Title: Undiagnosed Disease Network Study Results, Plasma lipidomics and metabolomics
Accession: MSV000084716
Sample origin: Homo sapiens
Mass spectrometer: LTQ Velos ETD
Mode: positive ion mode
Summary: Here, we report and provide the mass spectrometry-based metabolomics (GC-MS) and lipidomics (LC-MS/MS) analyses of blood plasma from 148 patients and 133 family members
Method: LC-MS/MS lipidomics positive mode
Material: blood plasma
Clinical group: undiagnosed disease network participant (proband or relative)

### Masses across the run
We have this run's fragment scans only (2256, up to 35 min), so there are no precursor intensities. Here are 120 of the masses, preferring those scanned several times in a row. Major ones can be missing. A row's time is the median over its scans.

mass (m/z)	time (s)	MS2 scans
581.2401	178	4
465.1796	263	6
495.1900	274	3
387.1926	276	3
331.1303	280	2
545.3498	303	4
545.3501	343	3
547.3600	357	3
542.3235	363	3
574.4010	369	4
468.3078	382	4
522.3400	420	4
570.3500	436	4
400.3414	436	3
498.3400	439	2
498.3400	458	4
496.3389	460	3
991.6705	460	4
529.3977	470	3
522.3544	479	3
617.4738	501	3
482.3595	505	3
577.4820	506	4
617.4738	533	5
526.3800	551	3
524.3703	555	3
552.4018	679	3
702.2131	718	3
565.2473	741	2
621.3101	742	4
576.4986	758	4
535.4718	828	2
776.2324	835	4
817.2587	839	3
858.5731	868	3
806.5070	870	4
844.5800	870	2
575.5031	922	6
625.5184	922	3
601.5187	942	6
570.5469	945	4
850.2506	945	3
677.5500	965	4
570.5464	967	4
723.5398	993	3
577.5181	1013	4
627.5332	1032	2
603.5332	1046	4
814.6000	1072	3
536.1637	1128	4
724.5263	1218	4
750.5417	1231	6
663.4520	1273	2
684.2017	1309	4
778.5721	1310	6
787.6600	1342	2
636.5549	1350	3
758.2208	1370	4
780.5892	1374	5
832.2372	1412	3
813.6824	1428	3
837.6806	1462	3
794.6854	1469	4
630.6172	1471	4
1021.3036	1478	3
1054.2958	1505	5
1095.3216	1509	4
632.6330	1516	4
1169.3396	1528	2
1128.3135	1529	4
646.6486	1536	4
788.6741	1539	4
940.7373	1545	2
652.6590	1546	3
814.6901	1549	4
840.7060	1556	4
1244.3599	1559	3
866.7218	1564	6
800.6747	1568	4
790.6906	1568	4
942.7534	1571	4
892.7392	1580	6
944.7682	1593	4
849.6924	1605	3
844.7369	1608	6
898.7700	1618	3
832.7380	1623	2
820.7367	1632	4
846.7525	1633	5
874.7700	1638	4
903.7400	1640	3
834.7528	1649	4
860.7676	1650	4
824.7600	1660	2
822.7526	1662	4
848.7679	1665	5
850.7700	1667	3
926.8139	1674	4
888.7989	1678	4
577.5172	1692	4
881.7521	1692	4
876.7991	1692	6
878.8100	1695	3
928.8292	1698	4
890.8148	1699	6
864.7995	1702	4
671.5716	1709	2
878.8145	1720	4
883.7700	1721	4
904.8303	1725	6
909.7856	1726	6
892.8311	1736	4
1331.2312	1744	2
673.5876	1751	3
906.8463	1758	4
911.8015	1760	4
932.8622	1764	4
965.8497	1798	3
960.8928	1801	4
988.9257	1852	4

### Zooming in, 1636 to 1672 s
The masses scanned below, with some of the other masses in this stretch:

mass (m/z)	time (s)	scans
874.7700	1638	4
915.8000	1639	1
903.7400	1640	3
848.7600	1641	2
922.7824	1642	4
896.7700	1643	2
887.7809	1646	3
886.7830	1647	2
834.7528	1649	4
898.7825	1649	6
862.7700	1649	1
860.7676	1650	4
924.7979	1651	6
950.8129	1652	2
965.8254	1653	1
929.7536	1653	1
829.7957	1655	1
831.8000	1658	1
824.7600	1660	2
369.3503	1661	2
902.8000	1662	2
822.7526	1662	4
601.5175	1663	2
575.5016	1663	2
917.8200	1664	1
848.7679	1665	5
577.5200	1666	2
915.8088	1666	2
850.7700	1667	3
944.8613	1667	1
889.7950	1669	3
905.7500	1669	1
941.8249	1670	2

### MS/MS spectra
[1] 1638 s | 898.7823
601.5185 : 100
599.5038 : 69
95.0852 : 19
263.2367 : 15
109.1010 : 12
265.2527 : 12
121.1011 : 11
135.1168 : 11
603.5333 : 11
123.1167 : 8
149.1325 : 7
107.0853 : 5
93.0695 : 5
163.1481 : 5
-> Level 3: TG 54:5 | C57H100O6 | [M+NH4]+.
Peak assignments:
- 93.0695 C7H9+
- 95.0852 C7H11+
- 107.0853 C8H11+
- 109.1010 C8H13+
- 121.1011 C9H13+
- 123.1167 C9H15+
- 135.1168 C10H15+
- 149.1325 C11H17+
- 163.1481 C12H19+
- 263.2367 C18H31O+
- 265.2527 C18H33O+
- 599.5038 C39H67O4+
- 601.5185 C39H69O4+
- 603.5333 C39H71O4+

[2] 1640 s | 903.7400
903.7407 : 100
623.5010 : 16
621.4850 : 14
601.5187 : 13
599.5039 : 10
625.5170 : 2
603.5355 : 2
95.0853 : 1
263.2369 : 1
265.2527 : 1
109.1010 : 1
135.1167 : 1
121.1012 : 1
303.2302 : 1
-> C57H100NaO6+; most likely C57H100O6 as [M+Na]+. No structure assigned. Likely class: Glycerolipids.
Peak assignments:
- 95.0853 C7H11+
- 109.1010 C8H13+
- 121.1012 C9H13+
- 135.1167 C10H15+
- 263.2369 C18H31O+
- 265.2527 C18H33O+
- 303.2302 C18H32NaO2+
- 599.5039 C39H67O4+
- 601.5187 C39H69O4+
- 603.5355 C39H71O4+
- 903.7407 precursor

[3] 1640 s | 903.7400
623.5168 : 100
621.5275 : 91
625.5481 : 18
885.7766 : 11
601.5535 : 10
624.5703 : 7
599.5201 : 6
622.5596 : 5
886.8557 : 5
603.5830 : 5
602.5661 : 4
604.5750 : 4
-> Composition C57H100NaO6+; not identified further. This scan alone may not settle the call.

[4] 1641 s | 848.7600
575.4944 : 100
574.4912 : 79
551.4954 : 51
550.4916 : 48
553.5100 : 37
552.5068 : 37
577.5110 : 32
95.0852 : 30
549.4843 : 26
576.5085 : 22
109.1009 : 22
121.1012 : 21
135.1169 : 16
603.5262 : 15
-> Composition C53H100NO6+; not identified further. The selected precursor is its M+2 isotope peak.

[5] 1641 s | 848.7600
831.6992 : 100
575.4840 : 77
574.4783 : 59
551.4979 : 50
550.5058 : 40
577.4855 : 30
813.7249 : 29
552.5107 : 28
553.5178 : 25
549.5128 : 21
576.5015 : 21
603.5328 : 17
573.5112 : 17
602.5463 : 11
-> Ion formula probably C53H100NO6+. The selected precursor is its M+2 isotope peak.

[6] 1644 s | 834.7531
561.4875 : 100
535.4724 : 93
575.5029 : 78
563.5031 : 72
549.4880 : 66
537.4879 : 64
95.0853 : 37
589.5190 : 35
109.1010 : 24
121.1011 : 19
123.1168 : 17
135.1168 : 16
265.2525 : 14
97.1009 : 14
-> Lipid: TG 49:2 (C52H96O6, [M+NH4]+). Only the total of carbons and double bonds is known.
Peak assignments:
- 95.0853 C7H11+
- 97.1009 C7H13+
- 109.1010 C8H13+
- 121.1011 C9H13+
- 123.1168 C9H15+
- 135.1168 C10H15+
- 265.2525 C18H33O+
- 535.4724 C34H63O4+
- 537.4879 C34H65O4+
- 549.4880 C35H65O4+
- 561.4875 C36H65O4+
- 563.5031 C36H67O4+
- 575.5029 C37H67O4+
- 589.5190 C38H69O4+

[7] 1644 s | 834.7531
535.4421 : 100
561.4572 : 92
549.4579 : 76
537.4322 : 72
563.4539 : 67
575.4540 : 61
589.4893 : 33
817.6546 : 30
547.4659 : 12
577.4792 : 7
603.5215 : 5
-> Composition C52H100NO6+; not identified further. This scan alone may not settle the call. Much of the strong signal is not assigned to this ion.

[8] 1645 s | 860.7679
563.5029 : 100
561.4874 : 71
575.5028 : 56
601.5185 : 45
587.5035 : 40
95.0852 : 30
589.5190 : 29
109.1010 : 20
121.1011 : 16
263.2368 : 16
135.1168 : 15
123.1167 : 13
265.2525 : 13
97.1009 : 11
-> [M+NH4]+ of TG 51:3, C54H98O6 (rule-based lipid annotation). Sum composition; the individual chains are not resolved.
Peak assignments:
- 95.0852 C7H11+
- 97.1009 C7H13+
- 109.1010 C8H13+
- 121.1011 C9H13+
- 123.1167 C9H15+
- 135.1168 C10H15+
- 263.2368 C18H31O+
- 265.2525 C18H33O+
- 561.4874 C36H65O4+
- 563.5029 C36H67O4+
- 575.5028 C37H67O4+
- 587.5035 C38H67O4+
- 589.5190 C38H69O4+
- 601.5185 C39H69O4+

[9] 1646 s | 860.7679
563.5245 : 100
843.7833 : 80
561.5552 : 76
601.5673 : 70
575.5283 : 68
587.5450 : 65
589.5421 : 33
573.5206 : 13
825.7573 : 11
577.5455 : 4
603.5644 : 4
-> Composition C54H102NO6+; not identified further. This scan alone may not settle the call.

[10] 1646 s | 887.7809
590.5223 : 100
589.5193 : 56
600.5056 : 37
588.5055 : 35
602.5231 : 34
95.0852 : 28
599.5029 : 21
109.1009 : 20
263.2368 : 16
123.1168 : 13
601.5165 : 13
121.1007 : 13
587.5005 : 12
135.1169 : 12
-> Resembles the [M+NH4]+ spectrum of TG 51:4 (m/z 858.7545); the precursor differs by +CH3N. That gives C55H99NO6 ([M+NH4]+). Treat the relationship as a lead only.
Peak assignments:
- 95.0852 C7H11+
- 109.1009 C8H13+
- 121.1007 C9H13+
- 123.1168 C9H15+
- 135.1169 C10H15+
- 263.2368 C18H31O+
- 587.5005 C33H67N2O6+
- 599.5029 C39H67O4+

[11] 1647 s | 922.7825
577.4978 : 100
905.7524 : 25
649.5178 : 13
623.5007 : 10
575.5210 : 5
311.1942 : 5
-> C59H104NO6+; most likely C59H100O6 as [M+NH4]+. No structure assigned.
Peak assignments:
- 577.4978 C40H65O2+
- 623.5007 C41H67O4+
- 649.5178 C43H69O4+

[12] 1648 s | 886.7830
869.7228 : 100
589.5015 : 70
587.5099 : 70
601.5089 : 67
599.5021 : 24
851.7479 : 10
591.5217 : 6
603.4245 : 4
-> Composition C56H104NO6+; not identified further. This scan alone may not settle the call.

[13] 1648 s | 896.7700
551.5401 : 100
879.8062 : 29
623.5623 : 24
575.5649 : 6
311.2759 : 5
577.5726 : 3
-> Ion formula probably C57H102NO6+.
Peak assignments:
- 551.5401 C36H71O3+
- 623.5623 C39H75O5+

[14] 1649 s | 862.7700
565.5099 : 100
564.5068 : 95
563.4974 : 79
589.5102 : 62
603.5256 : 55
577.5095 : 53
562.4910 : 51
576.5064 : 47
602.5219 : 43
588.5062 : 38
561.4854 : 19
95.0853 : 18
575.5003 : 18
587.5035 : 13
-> Fragments with one fitting formula: 95.0853 C7H11+.

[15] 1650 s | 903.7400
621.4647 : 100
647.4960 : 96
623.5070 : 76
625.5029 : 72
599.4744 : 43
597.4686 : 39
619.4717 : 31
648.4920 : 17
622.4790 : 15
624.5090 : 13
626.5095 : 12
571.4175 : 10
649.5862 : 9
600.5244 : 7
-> Composition C57H100NaO6+; not identified further. This scan alone may not settle the call.

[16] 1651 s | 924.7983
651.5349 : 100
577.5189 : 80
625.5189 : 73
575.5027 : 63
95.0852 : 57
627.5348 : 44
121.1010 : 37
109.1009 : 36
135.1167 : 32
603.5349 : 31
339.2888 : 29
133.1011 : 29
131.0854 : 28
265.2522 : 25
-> Level 3: TG 56:6 | C59H102O6 | [M+NH4]+. Only the total of carbons and double bonds is known.
Peak assignments:
- 95.0852 C7H11+
- 109.1009 C8H13+
- 121.1010 C9H13+
- 131.0854 C10H11+
- 133.1011 C10H13+
- 135.1167 C10H15+
- 265.2522 C18H33O+
- 339.2888 C21H39O3+
- 575.5027 C37H67O4+
- 577.5189 C37H69O4+
- 603.5349 C39H71O4+
- 625.5189 C41H69O4+
- 627.5348 C41H71O4+
- 651.5349 C43H71O4+

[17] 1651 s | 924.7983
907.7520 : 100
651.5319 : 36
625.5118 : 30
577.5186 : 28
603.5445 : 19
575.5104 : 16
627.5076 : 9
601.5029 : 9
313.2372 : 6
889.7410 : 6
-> Composition C59H106NO6+; not identified further.

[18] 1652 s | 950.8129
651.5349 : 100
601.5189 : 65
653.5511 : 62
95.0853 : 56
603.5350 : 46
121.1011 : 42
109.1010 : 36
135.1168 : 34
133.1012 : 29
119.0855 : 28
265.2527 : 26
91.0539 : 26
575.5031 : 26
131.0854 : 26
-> [M+NH4]+ of TG 58:7, C61H104O6 (rule-based lipid annotation). Sum composition; the individual chains are not resolved.
Peak assignments:
- 91.0539 C7H7+
- 95.0853 C7H11+
- 109.1010 C8H13+
- 119.0855 C9H11+
- 121.1011 C9H13+
- 131.0854 C10H11+
- 133.1012 C10H13+
- 135.1168 C10H15+
- 265.2527 C18H33O+
- 575.5031 C37H67O4+
- 601.5189 C39H69O4+
- 603.5350 C39H71O4+
- 651.5349 C43H71O4+
- 653.5511 C43H73O4+

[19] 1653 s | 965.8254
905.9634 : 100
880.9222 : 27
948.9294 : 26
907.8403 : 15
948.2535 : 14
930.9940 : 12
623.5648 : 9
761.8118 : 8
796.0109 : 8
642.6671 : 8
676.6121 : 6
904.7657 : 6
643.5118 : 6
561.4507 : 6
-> Ion formula probably C61H109N2O6+. This ion alone may not settle the call. Much of the strong signal is not assigned to this ion.

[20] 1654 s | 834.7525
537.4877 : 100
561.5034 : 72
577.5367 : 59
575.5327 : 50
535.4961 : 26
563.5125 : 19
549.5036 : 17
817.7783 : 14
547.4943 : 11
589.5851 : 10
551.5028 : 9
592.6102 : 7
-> Ion formula probably C52H100NO6+.

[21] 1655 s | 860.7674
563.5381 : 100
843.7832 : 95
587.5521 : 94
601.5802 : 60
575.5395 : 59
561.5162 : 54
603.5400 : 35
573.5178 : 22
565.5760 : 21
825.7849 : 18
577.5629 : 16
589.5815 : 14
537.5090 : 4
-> Ion formula probably C54H102NO6+.

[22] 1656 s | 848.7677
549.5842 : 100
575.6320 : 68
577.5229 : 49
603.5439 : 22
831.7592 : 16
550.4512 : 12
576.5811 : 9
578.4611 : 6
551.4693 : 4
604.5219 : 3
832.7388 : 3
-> Ion formula probably C53H102NO6+.

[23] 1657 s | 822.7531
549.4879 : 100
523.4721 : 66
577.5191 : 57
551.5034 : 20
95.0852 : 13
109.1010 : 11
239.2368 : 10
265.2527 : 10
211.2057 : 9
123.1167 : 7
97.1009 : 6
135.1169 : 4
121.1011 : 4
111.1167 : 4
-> Level 3: TG 48:1 | C51H96O6 | [M+NH4]+.
Peak assignments:
- 95.0852 C7H11+
- 97.1009 C7H13+
- 109.1010 C8H13+
- 121.1011 C9H13+
- 123.1167 C9H15+
- 135.1169 C10H15+
- 211.2057 C14H27O+
- 239.2368 C16H31O+
- 265.2527 C18H33O+
- 523.4721 C33H63O4+
- 549.4879 C35H65O4+
- 551.5034 C35H67O4+
- 577.5191 C37H69O4+

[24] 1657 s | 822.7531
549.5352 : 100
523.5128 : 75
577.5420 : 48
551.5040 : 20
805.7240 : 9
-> Ion formula probably C51H100NO6+. This scan alone may not settle the call.

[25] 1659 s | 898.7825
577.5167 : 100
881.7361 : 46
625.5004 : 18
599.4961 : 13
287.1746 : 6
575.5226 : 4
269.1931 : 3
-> Ion formula probably C57H104NO6+.
Peak assignments:
- 575.5226 C34H71O6+
- 577.5167 C37H69O4+

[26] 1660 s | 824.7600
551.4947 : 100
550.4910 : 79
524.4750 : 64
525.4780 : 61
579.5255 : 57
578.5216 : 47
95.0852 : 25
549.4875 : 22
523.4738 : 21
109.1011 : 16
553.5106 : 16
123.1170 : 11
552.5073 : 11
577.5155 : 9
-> Ion formula probably C51H100NO6+. The selected precursor is its M+2 isotope peak.

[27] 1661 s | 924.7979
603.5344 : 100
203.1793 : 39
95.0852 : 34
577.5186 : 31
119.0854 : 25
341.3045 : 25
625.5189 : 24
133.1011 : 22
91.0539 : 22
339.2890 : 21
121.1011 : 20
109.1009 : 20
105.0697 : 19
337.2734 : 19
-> Level 3: TG 56:6 | C59H102O6 | [M+NH4]+.
Peak assignments:
- 91.0539 C7H7+
- 95.0852 C7H11+
- 105.0697 C8H9+
- 109.1009 C8H13+
- 119.0854 C9H11+
- 121.1011 C9H13+
- 133.1011 C10H13+
- 203.1793 C15H23+
- 337.2734 C21H37O3+
- 339.2890 C21H39O3+
- 341.3045 C21H41O3+
- 577.5186 C37H69O4+
- 603.5344 C39H71O4+
- 625.5189 C41H69O4+

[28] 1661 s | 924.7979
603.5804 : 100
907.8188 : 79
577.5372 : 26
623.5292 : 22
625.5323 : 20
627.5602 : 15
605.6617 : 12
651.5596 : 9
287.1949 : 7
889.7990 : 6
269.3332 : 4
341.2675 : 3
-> Ion formula probably C59H106NO6+.

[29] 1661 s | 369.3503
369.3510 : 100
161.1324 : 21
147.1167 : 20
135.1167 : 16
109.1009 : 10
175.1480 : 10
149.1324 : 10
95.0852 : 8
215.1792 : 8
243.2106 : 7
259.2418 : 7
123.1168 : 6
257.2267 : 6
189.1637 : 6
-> Composition C27H45+; not identified further. Likely class: Steroids and steroid derivatives.
Peak assignments:
- 95.0852 C7H11+
- 109.1009 C8H13+
- 123.1168 C9H15+
- 135.1167 C10H15+
- 147.1167 C11H15+
- 149.1324 C11H17+
- 161.1324 C12H17+
- 175.1480 C13H19+ (C14H26 lost)
- 189.1637 C14H21+ (C13H24 lost)
- 215.1792 C16H23+ (C11H22 lost)
- 243.2106 C18H27+ (C9H18 lost)
- 257.2267 C19H29+ (C8H16 lost)
- 259.2418 C19H31+ (C8H14 lost)
- 369.3510 precursor

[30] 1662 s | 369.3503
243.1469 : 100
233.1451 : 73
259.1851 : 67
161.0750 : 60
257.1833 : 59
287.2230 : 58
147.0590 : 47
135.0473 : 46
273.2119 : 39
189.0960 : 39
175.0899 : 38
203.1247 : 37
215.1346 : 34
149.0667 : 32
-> Composition C27H45+; not identified further. This scan alone may not settle the call. Much of the strong signal is not assigned to this ion.

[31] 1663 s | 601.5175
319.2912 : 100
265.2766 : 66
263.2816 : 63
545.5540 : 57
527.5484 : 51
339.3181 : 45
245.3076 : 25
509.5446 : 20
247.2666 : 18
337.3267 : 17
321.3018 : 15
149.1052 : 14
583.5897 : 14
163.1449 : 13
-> Ion formula probably C39H69O4+. This scan alone may not settle the call. Much of the strong signal is not assigned to this ion.

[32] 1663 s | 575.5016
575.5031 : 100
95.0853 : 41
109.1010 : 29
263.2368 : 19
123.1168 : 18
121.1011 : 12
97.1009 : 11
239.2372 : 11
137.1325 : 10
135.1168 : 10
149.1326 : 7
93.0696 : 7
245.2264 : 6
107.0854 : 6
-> Composition C37H67O4+; not identified further. Likely class: Glycerolipids.
Peak assignments:
- 93.0696 C7H9+
- 95.0853 C7H11+
- 97.1009 C7H13+
- 107.0854 C8H11+
- 109.1010 C8H13+
- 121.1011 C9H13+
- 123.1168 C9H15+
- 135.1168 C10H15+
- 137.1325 C10H17+
- 149.1326 C11H17+
- 239.2372 C16H31O+
- 245.2264 C18H29+
- 263.2368 C18H31O+
- 575.5031 precursor

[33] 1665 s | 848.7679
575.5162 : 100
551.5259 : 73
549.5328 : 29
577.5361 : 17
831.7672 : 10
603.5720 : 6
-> Composition C53H102NO6+; not identified further. This scan alone may not settle the call.

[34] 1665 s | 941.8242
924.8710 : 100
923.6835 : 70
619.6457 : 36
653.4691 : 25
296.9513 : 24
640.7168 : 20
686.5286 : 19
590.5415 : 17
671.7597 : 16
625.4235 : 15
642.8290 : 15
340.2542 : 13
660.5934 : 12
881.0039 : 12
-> Composition C59H109N2O6+; not identified further. This ion alone may not settle the call.

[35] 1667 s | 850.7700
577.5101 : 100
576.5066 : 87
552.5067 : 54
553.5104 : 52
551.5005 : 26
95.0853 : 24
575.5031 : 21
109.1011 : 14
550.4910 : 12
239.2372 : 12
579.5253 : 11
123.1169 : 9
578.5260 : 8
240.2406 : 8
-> Fragments with one fitting formula: 123.1169 C9H15+, 109.1011 C8H13+, 95.0853 C7H11+.

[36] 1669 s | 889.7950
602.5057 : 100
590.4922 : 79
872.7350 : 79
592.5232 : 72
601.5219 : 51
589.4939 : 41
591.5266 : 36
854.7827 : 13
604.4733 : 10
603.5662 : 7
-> Ion formula probably C55H105N2O6+. This ion alone may not settle the call.

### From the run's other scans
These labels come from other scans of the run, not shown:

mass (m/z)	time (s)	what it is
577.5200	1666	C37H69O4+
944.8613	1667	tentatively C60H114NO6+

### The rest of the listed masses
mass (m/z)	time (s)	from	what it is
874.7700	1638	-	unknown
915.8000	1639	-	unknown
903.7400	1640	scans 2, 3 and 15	probably C57H100O6 [M+Na]+
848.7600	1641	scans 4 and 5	perhaps an isotope peak of C53H100NO6+
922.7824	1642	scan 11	probably C59H100O6 [M+NH4]+
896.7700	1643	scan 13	tentatively C57H102NO6+
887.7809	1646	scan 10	probably C55H99NO6 [M+NH4]+
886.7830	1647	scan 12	probably C56H104NO6+
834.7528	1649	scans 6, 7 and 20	TG 49:2, C52H96O6 [M+NH4]+
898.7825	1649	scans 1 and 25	TG 54:5, C57H100O6 [M+NH4]+
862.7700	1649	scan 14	unknown
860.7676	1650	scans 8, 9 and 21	TG 51:3, C54H98O6 [M+NH4]+
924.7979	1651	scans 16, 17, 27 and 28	TG 56:6, C59H102O6 [M+NH4]+
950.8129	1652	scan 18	TG 58:7, C61H104O6 [M+NH4]+
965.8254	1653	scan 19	tentatively C61H109N2O6+ (the spectrum may be mixed)
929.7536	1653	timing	probably [M+Na]+ of the molecule that gives 924.7979 (TG 56:6)
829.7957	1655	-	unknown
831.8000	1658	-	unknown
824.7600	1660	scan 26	perhaps an isotope peak of C51H100NO6+
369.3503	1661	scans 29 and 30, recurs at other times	C27H45+ (perhaps background, or a peak's tail)
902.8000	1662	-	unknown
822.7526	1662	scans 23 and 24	TG 48:1, C51H96O6 [M+NH4]+
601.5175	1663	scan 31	tentatively C39H69O4+ (the spectrum may be mixed)
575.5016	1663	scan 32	C37H67O4+
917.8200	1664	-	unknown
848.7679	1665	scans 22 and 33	tentatively C53H102NO6+
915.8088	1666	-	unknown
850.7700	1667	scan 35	unknown
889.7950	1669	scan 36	tentatively C55H105N2O6+
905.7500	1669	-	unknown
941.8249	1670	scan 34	probably C59H109N2O6+

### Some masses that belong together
- At 1651 s, 2 masses probably come from one molecule, TG 56:6 (C59H102O6): 924.7979 [M+NH4]+ and 929.7536 [M+Na]+.